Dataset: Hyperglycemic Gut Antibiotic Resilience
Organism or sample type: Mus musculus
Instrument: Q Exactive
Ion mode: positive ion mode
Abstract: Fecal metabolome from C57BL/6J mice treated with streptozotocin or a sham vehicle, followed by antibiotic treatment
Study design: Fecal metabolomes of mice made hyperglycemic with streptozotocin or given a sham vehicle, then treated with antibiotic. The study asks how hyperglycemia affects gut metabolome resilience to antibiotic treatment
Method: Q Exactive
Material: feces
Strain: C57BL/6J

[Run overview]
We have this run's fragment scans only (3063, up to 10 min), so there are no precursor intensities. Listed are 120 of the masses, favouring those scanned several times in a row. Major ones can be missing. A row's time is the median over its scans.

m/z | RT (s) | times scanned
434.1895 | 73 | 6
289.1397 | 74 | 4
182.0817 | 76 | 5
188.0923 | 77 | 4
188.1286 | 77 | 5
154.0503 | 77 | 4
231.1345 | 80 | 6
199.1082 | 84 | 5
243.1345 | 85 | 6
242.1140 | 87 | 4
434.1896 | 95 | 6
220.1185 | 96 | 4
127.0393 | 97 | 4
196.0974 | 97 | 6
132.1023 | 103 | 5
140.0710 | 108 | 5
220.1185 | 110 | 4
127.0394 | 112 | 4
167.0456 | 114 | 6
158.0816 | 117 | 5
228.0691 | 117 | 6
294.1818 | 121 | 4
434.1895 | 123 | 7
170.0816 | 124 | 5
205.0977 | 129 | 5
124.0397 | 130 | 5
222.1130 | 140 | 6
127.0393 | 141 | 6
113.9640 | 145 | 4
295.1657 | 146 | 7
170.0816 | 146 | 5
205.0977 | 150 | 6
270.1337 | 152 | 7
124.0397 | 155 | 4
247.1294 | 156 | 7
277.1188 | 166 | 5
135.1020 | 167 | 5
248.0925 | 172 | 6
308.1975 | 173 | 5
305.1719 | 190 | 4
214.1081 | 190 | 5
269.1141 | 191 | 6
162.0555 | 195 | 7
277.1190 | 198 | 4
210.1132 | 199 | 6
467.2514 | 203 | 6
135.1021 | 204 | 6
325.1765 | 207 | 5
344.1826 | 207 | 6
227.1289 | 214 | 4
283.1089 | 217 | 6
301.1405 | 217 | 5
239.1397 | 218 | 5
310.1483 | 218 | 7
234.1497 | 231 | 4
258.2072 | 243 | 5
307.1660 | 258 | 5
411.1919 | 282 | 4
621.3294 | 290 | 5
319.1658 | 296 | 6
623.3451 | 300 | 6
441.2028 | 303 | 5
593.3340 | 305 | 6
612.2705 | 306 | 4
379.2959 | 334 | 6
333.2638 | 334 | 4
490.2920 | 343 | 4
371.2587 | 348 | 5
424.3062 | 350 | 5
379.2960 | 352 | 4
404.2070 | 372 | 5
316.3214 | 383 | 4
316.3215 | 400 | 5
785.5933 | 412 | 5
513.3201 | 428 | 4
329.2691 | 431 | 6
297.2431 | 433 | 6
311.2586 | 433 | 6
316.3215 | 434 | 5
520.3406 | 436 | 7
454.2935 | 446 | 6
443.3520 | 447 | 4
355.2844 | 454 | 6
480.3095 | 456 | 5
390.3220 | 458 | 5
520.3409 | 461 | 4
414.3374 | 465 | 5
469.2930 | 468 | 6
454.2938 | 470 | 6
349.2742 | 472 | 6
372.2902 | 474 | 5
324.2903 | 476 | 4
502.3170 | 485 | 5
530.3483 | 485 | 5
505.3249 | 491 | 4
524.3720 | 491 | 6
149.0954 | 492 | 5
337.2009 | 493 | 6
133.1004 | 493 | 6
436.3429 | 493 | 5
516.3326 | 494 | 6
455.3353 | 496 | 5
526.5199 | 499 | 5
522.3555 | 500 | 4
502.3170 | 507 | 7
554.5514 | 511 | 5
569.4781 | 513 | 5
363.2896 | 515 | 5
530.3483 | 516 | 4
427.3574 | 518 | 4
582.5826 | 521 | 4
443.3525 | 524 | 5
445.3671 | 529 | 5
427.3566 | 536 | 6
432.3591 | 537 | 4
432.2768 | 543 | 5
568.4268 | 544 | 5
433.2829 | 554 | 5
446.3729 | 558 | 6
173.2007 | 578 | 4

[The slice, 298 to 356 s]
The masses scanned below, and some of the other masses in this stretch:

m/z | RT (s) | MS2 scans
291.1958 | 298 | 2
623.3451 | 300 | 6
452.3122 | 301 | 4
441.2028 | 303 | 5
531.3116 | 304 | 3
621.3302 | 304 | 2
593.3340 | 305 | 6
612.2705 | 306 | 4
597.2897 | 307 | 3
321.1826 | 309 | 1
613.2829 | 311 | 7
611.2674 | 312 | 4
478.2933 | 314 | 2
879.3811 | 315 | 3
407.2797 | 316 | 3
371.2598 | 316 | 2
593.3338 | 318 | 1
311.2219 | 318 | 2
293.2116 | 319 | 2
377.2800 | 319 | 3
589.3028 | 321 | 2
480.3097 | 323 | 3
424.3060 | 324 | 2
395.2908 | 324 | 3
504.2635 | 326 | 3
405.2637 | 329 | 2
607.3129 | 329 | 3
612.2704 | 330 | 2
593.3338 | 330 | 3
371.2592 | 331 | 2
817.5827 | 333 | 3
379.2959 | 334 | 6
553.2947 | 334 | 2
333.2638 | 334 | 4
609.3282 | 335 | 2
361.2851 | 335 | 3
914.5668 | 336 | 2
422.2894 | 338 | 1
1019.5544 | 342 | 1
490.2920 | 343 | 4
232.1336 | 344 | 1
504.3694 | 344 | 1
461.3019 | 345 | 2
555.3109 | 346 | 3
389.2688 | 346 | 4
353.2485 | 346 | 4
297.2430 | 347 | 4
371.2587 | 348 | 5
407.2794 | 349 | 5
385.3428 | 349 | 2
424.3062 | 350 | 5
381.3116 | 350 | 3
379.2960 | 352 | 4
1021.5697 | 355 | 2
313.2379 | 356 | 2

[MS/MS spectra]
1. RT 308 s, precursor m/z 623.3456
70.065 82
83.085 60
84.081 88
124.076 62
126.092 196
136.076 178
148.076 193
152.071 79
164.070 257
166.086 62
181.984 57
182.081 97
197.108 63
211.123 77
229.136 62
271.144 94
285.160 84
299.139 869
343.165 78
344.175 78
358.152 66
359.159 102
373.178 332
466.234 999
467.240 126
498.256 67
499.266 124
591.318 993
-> Losses from the precursor: CH4O to 591.318. Ion C34H47N4O7+, likely [M+H]+ of C34H46N4O7; structure open.

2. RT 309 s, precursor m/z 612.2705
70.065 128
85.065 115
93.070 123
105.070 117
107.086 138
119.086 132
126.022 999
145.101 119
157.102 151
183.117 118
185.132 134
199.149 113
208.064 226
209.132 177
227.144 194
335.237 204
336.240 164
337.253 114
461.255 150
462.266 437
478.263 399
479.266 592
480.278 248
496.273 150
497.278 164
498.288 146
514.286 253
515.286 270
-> Ion C26H47N2O10S2+, likely [M+NH4]+ of C26H43NO10S2; structure open. The selected precursor is its M+1 isotope peak.

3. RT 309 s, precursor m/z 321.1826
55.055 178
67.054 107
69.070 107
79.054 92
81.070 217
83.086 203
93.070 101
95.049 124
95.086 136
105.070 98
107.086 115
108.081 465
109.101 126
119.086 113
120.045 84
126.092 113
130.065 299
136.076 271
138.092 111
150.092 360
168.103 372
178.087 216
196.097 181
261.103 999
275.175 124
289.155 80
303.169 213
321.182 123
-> Tentative composition C17H25N2O4+. A better scan would help confirm this.

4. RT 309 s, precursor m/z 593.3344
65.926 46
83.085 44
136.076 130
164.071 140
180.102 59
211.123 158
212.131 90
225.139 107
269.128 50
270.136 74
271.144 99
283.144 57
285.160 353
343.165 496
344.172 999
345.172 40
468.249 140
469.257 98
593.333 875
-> Ion C33H45N4O6+, likely [M+H]+ of C33H44N4O6; structure open. Likely class: Tetrapyrroles and derivatives.
Possible structures for C33H44N4O6 [M+H]+ (probability):
- CCC1=C(C)C(CC2=NC(=Cc3[nH]c(CC4NC(=O)C(C)C4CC)c(C)c3CCC(=O)O)C(CCC(=O)O)=C2C)NC1=O (in silico) 0.17
- not listed 0.83

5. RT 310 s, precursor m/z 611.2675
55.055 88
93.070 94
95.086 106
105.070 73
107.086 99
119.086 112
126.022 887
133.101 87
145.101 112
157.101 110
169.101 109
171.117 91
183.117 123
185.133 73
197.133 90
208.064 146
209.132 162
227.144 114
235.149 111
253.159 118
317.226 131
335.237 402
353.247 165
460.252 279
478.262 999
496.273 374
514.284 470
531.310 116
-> Losses from the precursor: SO3 to 531.310. Ion C26H47N2O10S2+, likely [M+NH4]+ of C26H43NO10S2; structure open.
Possible structures for C26H43NO10S2 [M+NH4]+ (probability):
- CC(CCC(=O)NCCS(=O)(=O)O)C1CCC2C3C(=O)CC4CC(OS(=O)(=O)O)CCC4(C)C3CC(O)C12C (in silico) 0.06
- CC(CCC(=O)NCCS(=O)(=O)O)C1CCC2C3C(OS(=O)(=O)O)CC4CC(=O)CCC4(C)C3CC(O)C12C (in silico) 0.04
- not listed 0.90

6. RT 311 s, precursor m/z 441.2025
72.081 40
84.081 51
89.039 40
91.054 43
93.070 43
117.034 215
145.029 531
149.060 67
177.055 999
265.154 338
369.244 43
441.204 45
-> Assigned ions: 265.154 C14H21N2O3+, 177.055 C10H9O3+, 145.029 C9H5O2+. [M+H]+ of C24H28N2O6, probably Diferuloyl putrescine, COc1cc(C=CC(=O)NCCCCNC(=O)C=Cc2ccc(O)c(OC)c2)ccc1O. Likely class: Cinnamic acids and derivatives.
Possible structures for C24H28N2O6 [M+H]+ (probability):
- Diferuloyl putrescine, COc1cc(C=CC(=O)NCCCCNC(=O)C=Cc2ccc(O)c(OC)c2)ccc1O 0.84
- not listed 0.16

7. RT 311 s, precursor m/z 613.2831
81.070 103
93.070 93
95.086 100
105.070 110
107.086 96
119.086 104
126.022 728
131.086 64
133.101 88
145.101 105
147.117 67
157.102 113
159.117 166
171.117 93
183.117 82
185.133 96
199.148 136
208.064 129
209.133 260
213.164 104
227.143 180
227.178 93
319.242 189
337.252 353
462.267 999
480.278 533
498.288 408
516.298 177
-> [M+NH4]+ of C26H45NO10S2; a weak lead is 3-Sulfocholyltaurine, CC(CCC(=O)NCCS(=O)(=O)O)C1CCC2C3C(O)CC4CC(OS(=O)(=O)O)CCC4(C)C3CC(O)C12C or something close to it.
Possible structures for C26H45NO10S2 [M+NH4]+ (probability):
- 3-Sulfocholyltaurine, CC(CCC(=O)NCCS(=O)(=O)O)C1CCC2C3C(O)CC4CC(OS(=O)(=O)O)CCC4(C)C3CC(O)C12C 0.26
- CC(CCC(=O)NCCS(=O)(=O)O)C1CCC2C3C(OS(=O)(=O)O)CC4CC(O)CCC4(C)C3CC(O)C12C 0.16
- not listed 0.58

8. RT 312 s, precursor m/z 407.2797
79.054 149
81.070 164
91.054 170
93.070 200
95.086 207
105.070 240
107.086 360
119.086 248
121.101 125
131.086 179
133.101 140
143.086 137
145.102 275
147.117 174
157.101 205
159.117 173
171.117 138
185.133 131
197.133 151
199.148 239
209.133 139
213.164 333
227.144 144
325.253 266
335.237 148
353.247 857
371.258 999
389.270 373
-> Losses from the precursor: H2O to 389.270, 2 H2O to 371.258, 3 H2O to 353.247. Fragment formulas: 389.270 C24H37O4+, 371.258 C24H35O3+, 353.247 C24H33O2+. Ion C24H39O5+, likely [M+H]+ of C24H38O5; structure open.
Possible structures for C24H38O5 [M+H]+ (probability):
- CC(CCC(=O)O)C1CCC2C3C(=O)C(O)C4CC(O)CCC4(C)C3CCC12C 0.05
- 3alpha,12beta-Dihydroxy-11-oxo-5beta-cholan-24-oic Acid, CC(CCC(=O)O)C1CCC2C3CCC4CC(O)CCC4(C)C3C(=O)C(O)C12C 0.04
- CC(CCC(=O)O)C1CCC2C3C(=O)CC4CC(O)CCC4(C)C3C(O)CC12C 0.03
- CC12CCC(O)CC1C(=O)CC1C2CCC2(C)C(C(CO)CCC(=O)O)CCC12 (in silico) 0.03
- not listed 0.85

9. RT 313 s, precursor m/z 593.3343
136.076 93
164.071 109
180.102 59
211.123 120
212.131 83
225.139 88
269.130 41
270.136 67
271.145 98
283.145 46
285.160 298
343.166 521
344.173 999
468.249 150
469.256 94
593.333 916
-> Ion C33H45N4O6+, likely [M+H]+ of C33H44N4O6; structure open.
Possible structures for C33H44N4O6 [M+H]+ (probability):
- CCC1=C(C)C(CC2=NC(=Cc3[nH]c(CC4NC(=O)C(C)C4CC)c(C)c3CCC(=O)O)C(CCC(=O)O)=C2C)NC1=O (in silico) 0.17
- not listed 0.83

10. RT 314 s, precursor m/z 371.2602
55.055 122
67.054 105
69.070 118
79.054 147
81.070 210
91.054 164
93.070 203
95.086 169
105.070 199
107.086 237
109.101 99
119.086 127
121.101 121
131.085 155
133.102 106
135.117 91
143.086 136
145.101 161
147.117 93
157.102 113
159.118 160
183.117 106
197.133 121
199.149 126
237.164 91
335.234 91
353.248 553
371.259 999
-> Appears at about the same time as scan 8, and the two masses fit one molecule, C24H38O5, as [M+H]+ there and [M+H-2H2O]+ here. Going by this scan only: Losses from the precursor: H2O to 353.248. Fragments with one fitting formula: 107.086 C8H11+, 105.070 C8H9+, 95.086 C7H11+, 93.070 C7H9+, 81.070 C6H9+.

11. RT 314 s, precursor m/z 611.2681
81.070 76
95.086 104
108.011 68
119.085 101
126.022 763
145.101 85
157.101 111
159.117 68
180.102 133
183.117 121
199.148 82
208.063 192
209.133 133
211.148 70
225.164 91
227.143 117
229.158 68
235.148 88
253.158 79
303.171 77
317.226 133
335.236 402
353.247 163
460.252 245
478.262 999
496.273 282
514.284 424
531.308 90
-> Assigned product ions: 514.284 C26H44NO7S+, 126.022 C2H8NO3S+. Ion C26H47N2O10S2+, likely [M+NH4]+ of C26H43NO10S2; structure open.
Possible structures for C26H43NO10S2 [M+NH4]+ (probability):
- CC(CCC(=O)NCCS(=O)(=O)O)C1CCC2C3C(=O)CC4CC(OS(=O)(=O)O)CCC4(C)C3CC(O)C12C (in silico) 0.06
- CC(CCC(=O)NCCS(=O)(=O)O)C1CCC2C3C(OS(=O)(=O)O)CC4CC(=O)CCC4(C)C3CC(O)C12C (in silico) 0.04
- not listed 0.90

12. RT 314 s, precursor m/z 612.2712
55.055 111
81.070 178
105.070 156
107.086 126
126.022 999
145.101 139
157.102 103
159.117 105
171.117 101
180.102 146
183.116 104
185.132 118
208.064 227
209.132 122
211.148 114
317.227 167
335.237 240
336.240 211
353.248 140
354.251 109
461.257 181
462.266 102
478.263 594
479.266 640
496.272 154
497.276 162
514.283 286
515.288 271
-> Ion C26H47N2O10S2+, likely [M+NH4]+ of C26H43NO10S2; structure open. The selected precursor is its M+1 isotope peak.

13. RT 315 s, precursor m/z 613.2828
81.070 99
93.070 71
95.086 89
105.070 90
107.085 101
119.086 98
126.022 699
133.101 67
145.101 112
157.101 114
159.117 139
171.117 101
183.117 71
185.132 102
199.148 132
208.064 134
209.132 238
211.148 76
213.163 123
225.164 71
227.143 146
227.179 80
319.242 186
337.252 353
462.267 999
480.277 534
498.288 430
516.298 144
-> Assigned product ions: 516.298 C26H46NO7S+, 227.143 C16H19O+, 159.117 C12H15+, 126.022 C2H8NO3S+. [M+NH4]+ of C26H45NO10S2; a weak lead is 3-Sulfocholyltaurine, CC(CCC(=O)NCCS(=O)(=O)O)C1CCC2C3C(O)CC4CC(OS(=O)(=O)O)CCC4(C)C3CC(O)C12C or something close to it.
Possible structures for C26H45NO10S2 [M+NH4]+ (probability):
- 3-Sulfocholyltaurine, CC(CCC(=O)NCCS(=O)(=O)O)C1CCC2C3C(O)CC4CC(OS(=O)(=O)O)CCC4(C)C3CC(O)C12C 0.26
- CC(CCC(=O)NCCS(=O)(=O)O)C1CCC2C3C(OS(=O)(=O)O)CC4CC(O)CCC4(C)C3CC(O)C12C 0.16
- not listed 0.58

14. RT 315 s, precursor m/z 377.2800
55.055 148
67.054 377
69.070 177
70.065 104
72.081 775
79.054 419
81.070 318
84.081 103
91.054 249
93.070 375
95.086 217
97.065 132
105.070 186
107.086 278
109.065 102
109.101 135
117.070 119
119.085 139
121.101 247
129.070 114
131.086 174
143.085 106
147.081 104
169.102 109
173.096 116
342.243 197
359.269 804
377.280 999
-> Losses from the precursor: H2O to 359.269, H2O + NH3 to 342.243. Tentative composition C22H37N2O3+. A better scan would help confirm this.

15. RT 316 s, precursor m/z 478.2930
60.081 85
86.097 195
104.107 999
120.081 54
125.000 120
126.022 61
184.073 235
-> Ion C23H45NO7P+, likely [M+H]+ of C23H44NO7P; structure open.

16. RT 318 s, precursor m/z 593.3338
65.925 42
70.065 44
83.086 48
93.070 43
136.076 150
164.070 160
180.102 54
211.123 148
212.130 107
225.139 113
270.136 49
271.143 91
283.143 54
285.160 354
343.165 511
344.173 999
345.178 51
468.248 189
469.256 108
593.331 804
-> Fragment formulas: 468.248 C26H34N3O5+, 343.165 C19H23N2O4+, 285.160 C17H21N2O2+. Ion C33H45N4O6+, likely [M+H]+ of C33H44N4O6; structure open.
Possible structures for C33H44N4O6 [M+H]+ (probability):
- CCC1=C(C)C(CC2=NC(=Cc3[nH]c(CC4NC(=O)C(C)C4CC)c(C)c3CCC(=O)O)C(CCC(=O)O)=C2C)NC1=O (in silico) 0.17
- not listed 0.83

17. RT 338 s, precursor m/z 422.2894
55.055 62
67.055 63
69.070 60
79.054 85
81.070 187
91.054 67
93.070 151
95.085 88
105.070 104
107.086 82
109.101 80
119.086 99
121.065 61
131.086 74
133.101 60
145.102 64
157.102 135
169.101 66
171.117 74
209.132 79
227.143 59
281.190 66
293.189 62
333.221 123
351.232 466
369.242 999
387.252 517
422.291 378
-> Fragment formulas: 387.252 C24H35O4+, 369.242 C24H33O3+. Tentative composition C24H40NO5+.

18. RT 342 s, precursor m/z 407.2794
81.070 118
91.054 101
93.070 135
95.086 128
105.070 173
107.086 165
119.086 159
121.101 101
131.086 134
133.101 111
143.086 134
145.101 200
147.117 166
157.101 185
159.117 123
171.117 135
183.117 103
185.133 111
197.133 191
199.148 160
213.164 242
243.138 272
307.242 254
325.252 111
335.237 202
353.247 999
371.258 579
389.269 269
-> Fragments: 389.269 C24H37O4+, 371.258 C24H35O3+, 353.247 C24H33O2+, 335.237 C24H31O+, 307.242 C23H31+, 213.164 C16H21+. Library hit: 3-alpha-7-beta-12-keto; C24H38O5; [M+H]+; C12CC(=O)C3(C)C(C(C)CCC(=O)O)CCC3C1C(O)CC1CC(O)CCC12C.

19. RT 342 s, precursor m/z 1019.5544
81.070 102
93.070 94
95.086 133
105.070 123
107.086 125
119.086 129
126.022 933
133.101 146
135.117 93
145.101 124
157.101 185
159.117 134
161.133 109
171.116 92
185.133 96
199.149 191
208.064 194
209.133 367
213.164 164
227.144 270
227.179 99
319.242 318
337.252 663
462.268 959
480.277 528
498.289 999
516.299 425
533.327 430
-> Fragments with one fitting formula: 159.117 C12H15+, 157.101 C12H13+, 133.101 C10H13+, 119.086 C9H11+, 95.086 C7H11+.

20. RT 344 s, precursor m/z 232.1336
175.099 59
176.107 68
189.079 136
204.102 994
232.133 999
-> Fragments: 204.102 C12H14NO2+, 176.107 C11H14NO+. Ion C14H18NO2+, likely [M+H]+ of C14H17NO2; structure open.
Possible structures for C14H17NO2 [M+H]+ (probability):
- 6-ethoxy-2,2,4-trimethylquinolin-8-one, CCOC1=CC(=O)C2=NC(C)(C)C=C(C)C2=C1 0.17
- not listed 0.83

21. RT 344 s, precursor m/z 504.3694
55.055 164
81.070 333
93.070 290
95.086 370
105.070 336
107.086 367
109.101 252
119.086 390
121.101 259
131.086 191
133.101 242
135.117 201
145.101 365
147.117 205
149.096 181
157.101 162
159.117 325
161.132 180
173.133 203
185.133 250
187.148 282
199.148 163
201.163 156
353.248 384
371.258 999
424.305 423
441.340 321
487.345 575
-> Peaks explained: 424.305 C24H42NO5+, 371.258 C24H35O3+, 145.101 C11H13+, 119.086 C9H11+, 107.086 C8H11+, 95.086 C7H11+. Ion formula C30H50NO5+; adduct and structure open.

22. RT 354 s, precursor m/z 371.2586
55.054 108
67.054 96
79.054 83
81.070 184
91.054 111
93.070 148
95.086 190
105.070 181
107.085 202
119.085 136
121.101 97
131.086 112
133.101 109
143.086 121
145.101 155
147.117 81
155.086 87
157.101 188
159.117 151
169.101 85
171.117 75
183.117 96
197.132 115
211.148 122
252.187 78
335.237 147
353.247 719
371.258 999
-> Comes out with scan 18, and together they fit one molecule, C24H38O5, as [M+H]+ there and [M+H-2H2O]+ here. That would make the ion C24H35O3+.

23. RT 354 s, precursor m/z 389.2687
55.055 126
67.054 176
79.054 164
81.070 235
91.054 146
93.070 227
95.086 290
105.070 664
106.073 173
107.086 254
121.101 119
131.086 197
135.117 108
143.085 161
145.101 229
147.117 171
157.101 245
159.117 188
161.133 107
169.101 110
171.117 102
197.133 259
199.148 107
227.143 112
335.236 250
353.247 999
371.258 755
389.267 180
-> This mass peaks at the same time as that of scan 18, and together they fit one molecule, C24H38O5, as [M+H]+ there and [M+H-H2O]+ here. The ion is then C24H37O4+.

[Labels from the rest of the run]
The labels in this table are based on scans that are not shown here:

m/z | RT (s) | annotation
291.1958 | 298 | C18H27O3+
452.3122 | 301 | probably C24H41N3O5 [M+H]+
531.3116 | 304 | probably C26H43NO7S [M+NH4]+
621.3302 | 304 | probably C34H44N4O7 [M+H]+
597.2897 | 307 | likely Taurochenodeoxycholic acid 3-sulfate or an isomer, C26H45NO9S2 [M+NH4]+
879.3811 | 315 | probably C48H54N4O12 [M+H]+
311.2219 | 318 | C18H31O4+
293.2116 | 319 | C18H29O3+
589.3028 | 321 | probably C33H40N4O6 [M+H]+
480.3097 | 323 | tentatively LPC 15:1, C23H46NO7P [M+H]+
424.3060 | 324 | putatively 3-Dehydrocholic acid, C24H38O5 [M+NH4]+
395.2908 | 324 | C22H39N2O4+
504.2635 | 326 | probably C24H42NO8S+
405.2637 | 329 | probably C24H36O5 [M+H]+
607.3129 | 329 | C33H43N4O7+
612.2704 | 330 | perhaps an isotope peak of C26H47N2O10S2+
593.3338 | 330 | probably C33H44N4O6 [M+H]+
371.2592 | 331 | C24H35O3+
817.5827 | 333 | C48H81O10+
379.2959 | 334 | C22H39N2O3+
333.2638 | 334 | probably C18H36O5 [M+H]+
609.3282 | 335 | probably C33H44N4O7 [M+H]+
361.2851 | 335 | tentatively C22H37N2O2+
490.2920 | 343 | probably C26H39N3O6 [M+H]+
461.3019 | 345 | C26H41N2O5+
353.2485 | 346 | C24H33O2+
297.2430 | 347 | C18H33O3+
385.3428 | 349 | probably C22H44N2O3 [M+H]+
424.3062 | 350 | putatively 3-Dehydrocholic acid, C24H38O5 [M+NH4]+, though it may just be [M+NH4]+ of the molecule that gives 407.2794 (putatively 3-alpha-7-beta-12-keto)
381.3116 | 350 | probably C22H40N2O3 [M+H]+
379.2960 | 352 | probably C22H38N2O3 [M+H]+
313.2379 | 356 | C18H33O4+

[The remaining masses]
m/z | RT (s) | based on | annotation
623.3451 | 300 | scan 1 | probably C34H46N4O7 [M+H]+
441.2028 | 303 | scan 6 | likely Diferuloyl putrescine, C24H28N2O6 [M+H]+
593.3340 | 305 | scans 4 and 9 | probably C33H44N4O6 [M+H]+
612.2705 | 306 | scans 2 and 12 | perhaps an isotope peak of C26H47N2O10S2+
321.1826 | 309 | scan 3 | tentatively C17H25N2O4+
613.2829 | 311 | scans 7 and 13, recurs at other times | tentatively 3-Sulfocholyltaurine or an isomer, C26H45NO10S2 [M+NH4]+ (perhaps background, or a peak's tail)
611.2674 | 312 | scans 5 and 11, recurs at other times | probably C26H43NO10S2 [M+NH4]+ (perhaps background, or a peak's tail)
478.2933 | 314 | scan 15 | probably C23H44NO7P [M+H]+
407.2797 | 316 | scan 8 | probably C24H38O5 [M+H]+
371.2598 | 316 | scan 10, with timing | probably [M+H-2H2O]+ of the molecule that gives 407.2797 (C24H38O5)
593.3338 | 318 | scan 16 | probably C33H44N4O6 [M+H]+
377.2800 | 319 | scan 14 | tentatively C22H37N2O3+
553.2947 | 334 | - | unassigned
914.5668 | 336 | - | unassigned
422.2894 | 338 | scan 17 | tentatively C24H40NO5+
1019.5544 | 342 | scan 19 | unassigned
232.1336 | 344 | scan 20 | probably C14H17NO2 [M+H]+
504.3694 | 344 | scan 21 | C30H50NO5+
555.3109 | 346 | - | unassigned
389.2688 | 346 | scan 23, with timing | probably [M+H-H2O]+ of the molecule that gives 407.2794 (putatively 3-alpha-7-beta-12-keto)
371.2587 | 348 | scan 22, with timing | probably [M+H-2H2O]+ of the molecule that gives 407.2794 (putatively 3-alpha-7-beta-12-keto)
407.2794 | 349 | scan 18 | putatively 3-alpha-7-beta-12-keto, C24H38O5 [M+H]+
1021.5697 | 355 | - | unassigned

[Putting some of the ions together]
- At 316 s, 2 masses probably come from one molecule, C24H38O5: 407.2797 [M+H]+ and 371.2598 [M+H-2H2O]+.
- At 349 s, 3 masses probably come from one molecule, putatively 3-alpha-7-beta-12-keto (C24H38O5): 407.2794 [M+H]+, 389.2688 [M+H-H2O]+ and 371.2587 [M+H-2H2O]+.